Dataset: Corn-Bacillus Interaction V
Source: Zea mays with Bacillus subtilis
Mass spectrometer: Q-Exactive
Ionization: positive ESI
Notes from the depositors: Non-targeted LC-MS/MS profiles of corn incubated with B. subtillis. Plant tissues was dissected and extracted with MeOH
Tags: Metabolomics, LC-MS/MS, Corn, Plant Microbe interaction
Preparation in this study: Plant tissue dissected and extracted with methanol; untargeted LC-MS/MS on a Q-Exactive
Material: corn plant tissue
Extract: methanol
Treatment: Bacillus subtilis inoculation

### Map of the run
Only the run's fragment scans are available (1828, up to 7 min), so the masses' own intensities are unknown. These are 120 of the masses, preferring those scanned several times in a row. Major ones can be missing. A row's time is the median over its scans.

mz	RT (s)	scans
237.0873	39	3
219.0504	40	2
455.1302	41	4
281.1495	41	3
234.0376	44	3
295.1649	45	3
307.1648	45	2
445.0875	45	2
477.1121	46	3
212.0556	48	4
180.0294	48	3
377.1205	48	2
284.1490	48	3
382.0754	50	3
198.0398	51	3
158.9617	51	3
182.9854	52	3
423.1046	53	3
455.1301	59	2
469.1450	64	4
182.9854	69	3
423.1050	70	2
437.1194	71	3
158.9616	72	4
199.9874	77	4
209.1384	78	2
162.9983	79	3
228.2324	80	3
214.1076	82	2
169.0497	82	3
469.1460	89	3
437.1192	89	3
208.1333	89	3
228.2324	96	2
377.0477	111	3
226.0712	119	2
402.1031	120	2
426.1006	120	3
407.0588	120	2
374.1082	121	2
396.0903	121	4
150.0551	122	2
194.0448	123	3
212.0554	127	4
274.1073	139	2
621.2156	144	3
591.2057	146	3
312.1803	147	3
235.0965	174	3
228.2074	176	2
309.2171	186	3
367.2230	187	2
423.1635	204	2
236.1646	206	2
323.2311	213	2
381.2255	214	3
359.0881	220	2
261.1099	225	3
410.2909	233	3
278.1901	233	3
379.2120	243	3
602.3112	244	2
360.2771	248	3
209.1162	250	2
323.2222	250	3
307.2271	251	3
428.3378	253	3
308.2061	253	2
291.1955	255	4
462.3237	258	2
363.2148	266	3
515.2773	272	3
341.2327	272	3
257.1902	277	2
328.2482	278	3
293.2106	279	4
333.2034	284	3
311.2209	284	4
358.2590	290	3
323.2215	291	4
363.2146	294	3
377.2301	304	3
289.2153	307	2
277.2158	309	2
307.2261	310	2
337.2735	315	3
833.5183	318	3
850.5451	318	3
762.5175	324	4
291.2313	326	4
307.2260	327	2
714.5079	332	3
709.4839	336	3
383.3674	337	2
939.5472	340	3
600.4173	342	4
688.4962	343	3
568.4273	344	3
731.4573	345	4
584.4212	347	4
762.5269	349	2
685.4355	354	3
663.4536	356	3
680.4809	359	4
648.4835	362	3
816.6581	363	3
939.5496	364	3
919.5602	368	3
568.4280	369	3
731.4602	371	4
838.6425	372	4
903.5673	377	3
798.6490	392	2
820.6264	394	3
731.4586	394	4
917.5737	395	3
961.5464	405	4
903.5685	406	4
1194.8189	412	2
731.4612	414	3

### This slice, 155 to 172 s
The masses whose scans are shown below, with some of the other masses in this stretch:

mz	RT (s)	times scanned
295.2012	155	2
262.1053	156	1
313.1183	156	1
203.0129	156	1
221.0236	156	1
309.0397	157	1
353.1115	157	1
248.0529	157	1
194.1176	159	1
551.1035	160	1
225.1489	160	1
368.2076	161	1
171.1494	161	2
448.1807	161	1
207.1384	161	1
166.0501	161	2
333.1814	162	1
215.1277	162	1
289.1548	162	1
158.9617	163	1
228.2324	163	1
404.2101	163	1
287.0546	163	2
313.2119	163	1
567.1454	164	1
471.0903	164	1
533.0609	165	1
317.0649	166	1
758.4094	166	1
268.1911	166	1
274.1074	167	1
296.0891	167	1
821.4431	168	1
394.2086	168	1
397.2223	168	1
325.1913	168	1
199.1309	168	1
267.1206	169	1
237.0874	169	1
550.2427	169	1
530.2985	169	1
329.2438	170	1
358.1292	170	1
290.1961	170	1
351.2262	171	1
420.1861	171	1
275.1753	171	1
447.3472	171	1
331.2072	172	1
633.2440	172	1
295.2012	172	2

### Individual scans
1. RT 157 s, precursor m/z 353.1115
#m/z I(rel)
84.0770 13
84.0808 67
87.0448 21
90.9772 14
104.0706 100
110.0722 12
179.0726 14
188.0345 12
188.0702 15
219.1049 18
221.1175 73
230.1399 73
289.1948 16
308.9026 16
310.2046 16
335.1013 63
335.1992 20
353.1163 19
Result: Losses from the precursor: H2O to 335.1013. Fragments with one fitting formula: 104.0706 C4H10NO2+, 87.0448 C4H7O2+, 84.0808 C5H10N+. Often a marker: 84.0808 (lysine or pipecolate immonium); isomers are possible.

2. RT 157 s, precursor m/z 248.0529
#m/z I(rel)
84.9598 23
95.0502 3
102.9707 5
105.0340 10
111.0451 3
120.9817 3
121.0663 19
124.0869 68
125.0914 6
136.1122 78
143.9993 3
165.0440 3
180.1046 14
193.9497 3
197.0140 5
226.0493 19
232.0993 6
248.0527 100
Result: The ion is C10H11NNaO5+. This ion alone may not settle the call. Much of the strong signal is not assigned to this ion.

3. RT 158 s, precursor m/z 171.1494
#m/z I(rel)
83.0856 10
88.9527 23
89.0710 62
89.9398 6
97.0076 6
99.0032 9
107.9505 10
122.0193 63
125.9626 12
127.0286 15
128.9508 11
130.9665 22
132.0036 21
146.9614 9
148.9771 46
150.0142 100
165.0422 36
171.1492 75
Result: Ion formula probably C9H19N2O+. This spectrum alone may not be enough to confirm it. Much of the strong signal is not assigned to this ion.

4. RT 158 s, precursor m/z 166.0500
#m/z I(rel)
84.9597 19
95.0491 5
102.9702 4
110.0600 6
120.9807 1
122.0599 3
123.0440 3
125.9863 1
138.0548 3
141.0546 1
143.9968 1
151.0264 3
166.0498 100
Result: Reads as calcium adduct ion (CaC2H12N3O3+). Confidence 0.59.

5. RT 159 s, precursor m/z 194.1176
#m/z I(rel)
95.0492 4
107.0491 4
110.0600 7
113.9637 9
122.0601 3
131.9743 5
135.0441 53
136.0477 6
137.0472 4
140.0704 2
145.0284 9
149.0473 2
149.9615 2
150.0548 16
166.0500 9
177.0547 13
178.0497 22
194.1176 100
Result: Ion C11H16NO2+, likely [M+H]+ of C11H15NO2; structure open. Confidence 0.72.
Peak assignments:
95.0492 C6H7O+ (C5H9NO lost)
107.0491 C7H7O+ (C4H9NO lost)
110.0600 C6H8NO+ (C5H8O lost)
122.0601 C7H8NO+ (C4H8O lost)
135.0441 C8H7O2+ (C3H9N lost)
140.0704 C7H10NO2+ (C4H6 lost)
150.0548 C8H8NO2+ (C3H8 lost)
194.1176 precursor

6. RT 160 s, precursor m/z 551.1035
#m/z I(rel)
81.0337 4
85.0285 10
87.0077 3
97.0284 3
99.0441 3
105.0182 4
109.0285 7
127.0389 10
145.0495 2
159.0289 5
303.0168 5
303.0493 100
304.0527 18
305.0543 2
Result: Ion C24H23O15+, likely [M+H]+ of C24H22O15; structure open. Confidence 0.97. Class: Flavonoids.
Peak assignments:
85.0285 C4H5O2+
109.0285 C6H5O2+
127.0389 C6H7O3+
159.0289 C6H7O5+
303.0493 C15H11O7+

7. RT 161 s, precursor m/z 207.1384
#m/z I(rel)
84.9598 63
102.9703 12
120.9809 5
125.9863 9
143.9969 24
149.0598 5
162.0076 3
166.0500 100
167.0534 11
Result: The ion is C13H19O2+. This scan alone may not settle the call. Much of the strong signal is not assigned to this ion.

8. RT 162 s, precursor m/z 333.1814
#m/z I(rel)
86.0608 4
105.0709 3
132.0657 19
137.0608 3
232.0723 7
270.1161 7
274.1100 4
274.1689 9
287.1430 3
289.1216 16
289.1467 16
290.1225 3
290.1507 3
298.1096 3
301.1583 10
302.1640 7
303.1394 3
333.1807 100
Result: Fragments with one fitting formula: 132.0657 C5H10NO3+, 86.0608 C4H8NO+.

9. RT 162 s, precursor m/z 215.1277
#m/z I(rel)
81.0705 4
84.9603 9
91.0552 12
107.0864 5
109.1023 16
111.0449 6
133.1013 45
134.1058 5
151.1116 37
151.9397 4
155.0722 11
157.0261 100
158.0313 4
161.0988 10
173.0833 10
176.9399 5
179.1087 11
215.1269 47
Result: The ion is C11H19O4+. This scan alone may not settle the call.

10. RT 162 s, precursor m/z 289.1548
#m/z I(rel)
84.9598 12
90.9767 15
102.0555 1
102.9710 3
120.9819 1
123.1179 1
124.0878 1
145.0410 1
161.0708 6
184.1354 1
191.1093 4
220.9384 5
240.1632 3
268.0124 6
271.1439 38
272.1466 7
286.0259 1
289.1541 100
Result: Ion formula probably C16H21N2O3+. This scan alone may not settle the call.

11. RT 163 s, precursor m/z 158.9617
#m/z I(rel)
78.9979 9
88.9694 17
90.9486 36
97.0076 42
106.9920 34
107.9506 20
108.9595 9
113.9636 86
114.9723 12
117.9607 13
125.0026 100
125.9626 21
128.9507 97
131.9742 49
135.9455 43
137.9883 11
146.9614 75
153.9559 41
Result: Likely salt cluster ion. Confidence 0.80.

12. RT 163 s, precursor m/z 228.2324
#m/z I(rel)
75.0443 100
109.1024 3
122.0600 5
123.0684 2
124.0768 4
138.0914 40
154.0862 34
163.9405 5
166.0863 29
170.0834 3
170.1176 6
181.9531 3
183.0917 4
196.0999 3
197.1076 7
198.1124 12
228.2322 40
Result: Likely inorganic or metal-containing ion. This scan alone may not settle the call. Confidence 0.78.

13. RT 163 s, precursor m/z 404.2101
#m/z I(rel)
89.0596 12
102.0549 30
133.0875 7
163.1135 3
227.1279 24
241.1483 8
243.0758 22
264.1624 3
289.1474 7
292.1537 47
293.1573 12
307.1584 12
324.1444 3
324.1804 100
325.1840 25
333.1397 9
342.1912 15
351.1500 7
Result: Ranked ion formulas (unconfirmed): C19H34NO6S+ 0.70. If C19H34NO6S+: fragment formulas: 342.1912 C17H28NO6+, 324.1804 C17H26NO5+, 307.1584 C14H27O5S+, 292.1537 C16H22NO4+, 289.1474 C14H25O4S+, 227.1279 C12H19O4+, 102.0549 C4H8NO2+, 89.0596 C4H9O2+.

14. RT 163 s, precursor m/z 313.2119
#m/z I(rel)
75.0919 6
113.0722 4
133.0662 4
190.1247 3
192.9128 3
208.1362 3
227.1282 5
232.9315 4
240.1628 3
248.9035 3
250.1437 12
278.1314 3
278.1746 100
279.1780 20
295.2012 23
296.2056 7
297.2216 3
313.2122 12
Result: Ion formula probably C16H29N2O4+. Confidence 0.63.
Peak assignments:
75.0919 C3H11N2+
227.1282 C12H19O4+ (C4H10N2 lost)
250.1437 C14H20NO3+
278.1746 C16H24NO3+ (H2O + NH3 lost)
295.2012 C16H27N2O3+ (H2O lost)
313.2122 precursor

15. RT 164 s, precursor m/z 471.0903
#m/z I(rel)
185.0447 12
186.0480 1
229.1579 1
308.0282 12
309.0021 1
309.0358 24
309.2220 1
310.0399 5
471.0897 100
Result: [M+Na]+ of C21H20O11; probably Kaempferol-3-O-glucoside, O=c1c(OC2OC(CO)C(O)C(O)C2O)c(-c2ccc(O)cc2)oc2cc(O)cc(O)c12 or a near isomer. Confidence 0.82. Class: Flavonoids.
Peak assignments:
185.0447 C8H9O5+
308.0282 C15H9NaO6+•
309.0358 C15H10NaO6+
471.0897 precursor

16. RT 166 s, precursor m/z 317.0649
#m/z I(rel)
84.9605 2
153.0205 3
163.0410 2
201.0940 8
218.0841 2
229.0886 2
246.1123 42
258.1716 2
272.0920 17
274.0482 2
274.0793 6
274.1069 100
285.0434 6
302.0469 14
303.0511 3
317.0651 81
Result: The ion is C16H13O7+. This scan alone may not settle the call. Much of the strong signal is not assigned to this ion.

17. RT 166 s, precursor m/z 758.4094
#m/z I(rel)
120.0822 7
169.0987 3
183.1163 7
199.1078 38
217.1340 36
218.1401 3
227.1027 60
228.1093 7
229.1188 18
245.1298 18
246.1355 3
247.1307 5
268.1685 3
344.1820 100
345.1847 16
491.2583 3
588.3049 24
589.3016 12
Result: Ion C37H56N7O10+, likely [M+H]+ of C37H55N7O10; structure open. Confidence 0.86. Class: Carboxylic acids and derivatives.
Peak assignments:
183.1163 C14H15+
199.1078 C9H15N2O3+
217.1340 C13H17N2O+
227.1027 C10H15N2O4+
228.1093 C8H14N5O3+
245.1298 C14H17N2O2+
247.1307 C11H15N6O+
Ranked candidates for C37H55N7O10 [M+H]+:
CC(NC(=O)C(N)C(C)C)C(=O)N1CCCC1C(=O)NC(Cc1ccccc1)C(=O)N1CCCC1C(=O)NC(CCC(=O)O)C(=O)NC(C(=O)O)C(C)C (in silico) (22%)
none of these (78%)

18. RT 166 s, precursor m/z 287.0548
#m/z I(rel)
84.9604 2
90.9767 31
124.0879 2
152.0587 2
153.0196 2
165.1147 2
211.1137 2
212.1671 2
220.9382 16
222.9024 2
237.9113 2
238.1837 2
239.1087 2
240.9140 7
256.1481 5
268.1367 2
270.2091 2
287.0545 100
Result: The ion is C15H11O6+. This scan alone may not settle the call.

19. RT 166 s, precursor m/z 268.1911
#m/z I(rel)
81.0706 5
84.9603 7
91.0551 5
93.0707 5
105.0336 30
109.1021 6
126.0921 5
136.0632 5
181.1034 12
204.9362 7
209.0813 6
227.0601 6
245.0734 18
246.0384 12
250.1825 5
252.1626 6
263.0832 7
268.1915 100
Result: Ion formula probably C15H26NO3+.

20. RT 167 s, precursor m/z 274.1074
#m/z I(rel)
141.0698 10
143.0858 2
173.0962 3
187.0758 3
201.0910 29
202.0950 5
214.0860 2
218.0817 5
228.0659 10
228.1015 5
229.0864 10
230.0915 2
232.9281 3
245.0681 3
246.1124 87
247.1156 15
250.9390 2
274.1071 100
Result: The ion is C15H16NO4+. Confidence 1.00.
Peak assignments:
141.0698 C11H9+
201.0910 C13H13O2+ (C2H3NO2 lost)
218.0817 C12H12NO3+ (C3H4O lost)
228.0659 C13H10NO3+ (C2H6O lost)
228.1015 C14H14NO2+ (CH2O2 lost)
229.0864 C14H13O3+ (CH3NO lost)
246.1124 C14H16NO3+ (CO lost)
274.1071 precursor

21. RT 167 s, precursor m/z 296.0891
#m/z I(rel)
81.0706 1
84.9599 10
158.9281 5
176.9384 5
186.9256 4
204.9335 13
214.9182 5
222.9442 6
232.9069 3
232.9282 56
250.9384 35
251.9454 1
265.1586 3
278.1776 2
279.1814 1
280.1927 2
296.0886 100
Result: The ion is C15H15NNaO4+. This ion alone may not settle the call. Much of the strong signal is not assigned to this ion.

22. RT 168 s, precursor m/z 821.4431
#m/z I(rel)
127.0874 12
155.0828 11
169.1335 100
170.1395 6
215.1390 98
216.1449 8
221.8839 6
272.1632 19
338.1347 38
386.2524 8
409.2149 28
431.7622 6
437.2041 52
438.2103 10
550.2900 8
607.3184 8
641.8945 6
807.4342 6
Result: Ion C38H61N8O12+, likely [M+H]+ of C38H60N8O12; structure open. Confidence 0.90. Class: Polypeptides.
Peak assignments:
127.0874 C6H11N2O+
169.1335 C9H17N2O+
215.1390 C10H19N2O3+
Ranked candidates for C38H60N8O12 [M+H]+:
CC(C)CC(NC(=O)C(NC(=O)C1CCCN1C(=O)C(CCC(=O)O)NC(=O)C1CCC(=O)N1)C(C)C)C(=O)NCC(=O)N1CCCC1C(=O)NC(C(=O)O)C(C)C (in silico) (17%)
none of these (83%)

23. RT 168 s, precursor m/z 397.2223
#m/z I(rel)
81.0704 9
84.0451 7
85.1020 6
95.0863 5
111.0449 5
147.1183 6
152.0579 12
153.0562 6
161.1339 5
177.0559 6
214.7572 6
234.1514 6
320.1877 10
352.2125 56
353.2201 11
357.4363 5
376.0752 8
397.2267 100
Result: Fragments with one fitting formula: 111.0449 C6H7O2+, 95.0863 C7H11+, 85.1020 C6H13+, 84.0451 C4H6NO+, 81.0704 C6H9+.

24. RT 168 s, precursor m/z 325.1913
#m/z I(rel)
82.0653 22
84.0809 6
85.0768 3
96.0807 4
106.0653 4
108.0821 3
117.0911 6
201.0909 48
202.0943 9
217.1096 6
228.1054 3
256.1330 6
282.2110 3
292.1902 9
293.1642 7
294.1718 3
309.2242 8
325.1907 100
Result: Ranked ion formulas (unconfirmed): C20H25N2O2+ 0.67. If C20H25N2O2+: fragment formulas: 293.1642 C19H21N2O+, 256.1330 C16H18NO2+, 201.0909 C13H13O2+, 117.0911 C6H13O2+, 106.0653 C7H8N+, 96.0807 C6H10N+, 85.0768 C4H9N2+, 84.0809 C5H10N+, 82.0653 C5H8N+. Losses from the precursor: CH4O to 293.1642.

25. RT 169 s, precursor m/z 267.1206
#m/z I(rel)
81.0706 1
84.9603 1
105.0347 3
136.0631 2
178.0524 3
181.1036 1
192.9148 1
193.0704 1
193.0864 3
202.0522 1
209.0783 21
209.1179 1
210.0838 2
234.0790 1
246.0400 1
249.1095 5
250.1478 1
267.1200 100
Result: Ion C12H20NaO5+, likely [M+Na]+ of C12H20O5; structure open. Confidence 0.89.
Peak assignments:
81.0706 C6H9+
193.0864 C11H13O3+
209.0783 C9H14NaO4+ (C3H6O lost)
209.1179 C12H17O3+
249.1095 C12H18NaO4+ (H2O lost)
267.1200 precursor

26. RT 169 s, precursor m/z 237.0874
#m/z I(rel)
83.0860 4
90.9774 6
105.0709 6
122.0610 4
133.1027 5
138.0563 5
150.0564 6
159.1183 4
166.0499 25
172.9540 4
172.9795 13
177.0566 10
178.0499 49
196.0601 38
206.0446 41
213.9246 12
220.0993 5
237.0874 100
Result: Ion formula probably C11H13N2O4+. Confidence 0.83.
Peak assignments:
122.0610 C7H8NO+
166.0499 C8H8NO3+ (C3H5NO lost)
178.0499 C9H8NO3+ (C2H5NO lost)
196.0601 C9H10NO4+ (C2H3N lost)
206.0446 C10H8NO4+ (CH5N lost)
237.0874 precursor

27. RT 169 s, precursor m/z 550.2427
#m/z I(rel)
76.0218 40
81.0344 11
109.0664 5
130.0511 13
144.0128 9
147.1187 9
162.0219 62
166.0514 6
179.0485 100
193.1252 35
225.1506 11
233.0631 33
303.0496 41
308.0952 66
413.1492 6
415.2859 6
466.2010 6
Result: Ion C23H40N3O10S+, likely [M+H]+ of C23H39N3O10S; structure open. Confidence 0.96. Class: Carboxylic acids and derivatives.
Peak assignments:
76.0218 C2H6NS+
81.0344 C5H5O+
162.0219 C5H8NO3S+
193.1252 C9H21O2S+
225.1506 C16H19N+•
233.0631 C13H13O2S+
303.0496 C7H15N2O9S+
413.1492 C16H29O10S+
466.2010 C22H32N3O6S+

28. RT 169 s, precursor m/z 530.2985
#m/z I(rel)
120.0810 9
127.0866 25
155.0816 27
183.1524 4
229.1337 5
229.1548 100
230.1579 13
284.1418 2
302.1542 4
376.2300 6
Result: Ion C27H40N5O6+, likely [M+H]+ of C27H39N5O6; structure open. Confidence 0.98. Class: Polypeptides.
Peak assignments:
120.0810 C8H10N+
127.0866 C6H11N2O+
155.0816 C7H11N2O2+
229.1337 C14H17N2O+
229.1548 C11H21N2O3+
Ranked candidates for C27H39N5O6 [M+H]+:
CCC(C)C(NC(=O)C1CCCN1C(=O)C(Cc1ccccc1)NC(=O)C1CCCN1C(=O)CN)C(=O)O (49%)
CC(C)CC(NC(=O)C1CCCN1C(=O)C(Cc1ccccc1)NC(=O)C1CCCN1C(=O)CN)C(=O)O (21%)
none of these (30%)

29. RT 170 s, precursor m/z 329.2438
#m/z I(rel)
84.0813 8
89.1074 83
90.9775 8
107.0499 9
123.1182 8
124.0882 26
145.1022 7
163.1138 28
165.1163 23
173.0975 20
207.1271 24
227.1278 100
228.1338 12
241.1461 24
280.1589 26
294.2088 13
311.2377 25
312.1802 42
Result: Ion C17H33N2O4+, likely [M+H]+ of C17H32N2O4; structure open.

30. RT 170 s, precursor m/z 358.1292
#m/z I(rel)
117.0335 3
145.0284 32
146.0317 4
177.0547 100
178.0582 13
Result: Ion formula probably C19H20NO6+. Confidence 0.83.
Peak assignments:
145.0284 C9H5O2+
177.0547 C10H9O3+

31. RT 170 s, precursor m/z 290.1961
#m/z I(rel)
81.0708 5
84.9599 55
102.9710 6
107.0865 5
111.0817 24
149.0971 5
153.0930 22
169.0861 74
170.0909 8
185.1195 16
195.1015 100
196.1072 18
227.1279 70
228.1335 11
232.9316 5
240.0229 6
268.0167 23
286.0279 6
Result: Ion C14H28NO5+, likely [M+NH4]+ of C14H24O5; structure open.

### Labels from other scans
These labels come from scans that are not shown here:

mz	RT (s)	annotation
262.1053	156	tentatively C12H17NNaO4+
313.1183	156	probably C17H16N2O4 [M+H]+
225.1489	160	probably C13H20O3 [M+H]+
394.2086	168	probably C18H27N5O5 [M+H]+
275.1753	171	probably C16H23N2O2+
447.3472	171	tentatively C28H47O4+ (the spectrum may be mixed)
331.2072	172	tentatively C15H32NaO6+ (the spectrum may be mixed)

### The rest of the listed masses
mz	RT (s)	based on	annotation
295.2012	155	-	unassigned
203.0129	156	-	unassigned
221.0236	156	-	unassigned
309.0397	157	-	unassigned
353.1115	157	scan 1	unassigned
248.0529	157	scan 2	probably C10H11NNaO5+ (the spectrum may be mixed)
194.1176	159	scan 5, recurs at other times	probably C11H15NO2 [M+H]+ (perhaps background, or a peak's tail)
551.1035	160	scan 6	probably C24H22O15 [M+H]+
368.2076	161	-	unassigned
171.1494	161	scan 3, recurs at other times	tentatively C9H19N2O+ (the spectrum may be mixed) (perhaps background, or a peak's tail)
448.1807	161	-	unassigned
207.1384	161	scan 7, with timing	probably [M+H-H2O]+ of the molecule that gives 225.1489 (C13H20O3)
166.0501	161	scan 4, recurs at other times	probably a calcium adduct ion (perhaps background, or a peak's tail)
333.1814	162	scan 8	unassigned
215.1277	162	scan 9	probably C11H19O4+
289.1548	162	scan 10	tentatively C16H21N2O3+
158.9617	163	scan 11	probably a salt cluster ion
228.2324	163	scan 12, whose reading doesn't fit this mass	unassigned
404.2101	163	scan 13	unassigned
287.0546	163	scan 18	probably C15H11O6+
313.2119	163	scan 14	tentatively C16H29N2O4+
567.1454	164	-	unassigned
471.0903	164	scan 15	likely Kaempferol-3-O-glucoside or an isomer, C21H20O11 [M+Na]+
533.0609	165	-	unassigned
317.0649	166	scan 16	probably C16H13O7+ (the spectrum may be mixed)
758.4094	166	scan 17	probably C37H55N7O10 [M+H]+
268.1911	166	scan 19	tentatively C15H26NO3+
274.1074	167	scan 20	C15H16NO4+
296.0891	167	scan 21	probably C15H15NNaO4+ (the spectrum may be mixed)
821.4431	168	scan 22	probably C38H60N8O12 [M+H]+
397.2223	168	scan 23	unassigned
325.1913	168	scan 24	unassigned
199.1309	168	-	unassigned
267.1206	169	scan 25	probably C12H20O5 [M+Na]+
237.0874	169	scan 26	tentatively C11H13N2O4+
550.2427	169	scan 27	probably C23H39N3O10S [M+H]+
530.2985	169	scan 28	probably C27H39N5O6 [M+H]+
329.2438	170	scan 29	probably C17H32N2O4 [M+H]+
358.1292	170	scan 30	tentatively C19H20NO6+
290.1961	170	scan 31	probably C14H24O5 [M+NH4]+
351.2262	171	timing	probably [M+Na]+ of the molecule that gives 329.2438 (C17H32N2O4)
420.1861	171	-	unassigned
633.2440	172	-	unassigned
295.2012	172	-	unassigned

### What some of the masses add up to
- At 160 s, 2 masses probably come from one molecule, C13H20O3: 225.1489 [M+H]+ and 207.1384 [M+H-H2O]+.
- At 170 s, 2 masses probably come from one molecule, C17H32N2O4: 329.2438 [M+H]+ and 351.2262 [M+Na]+.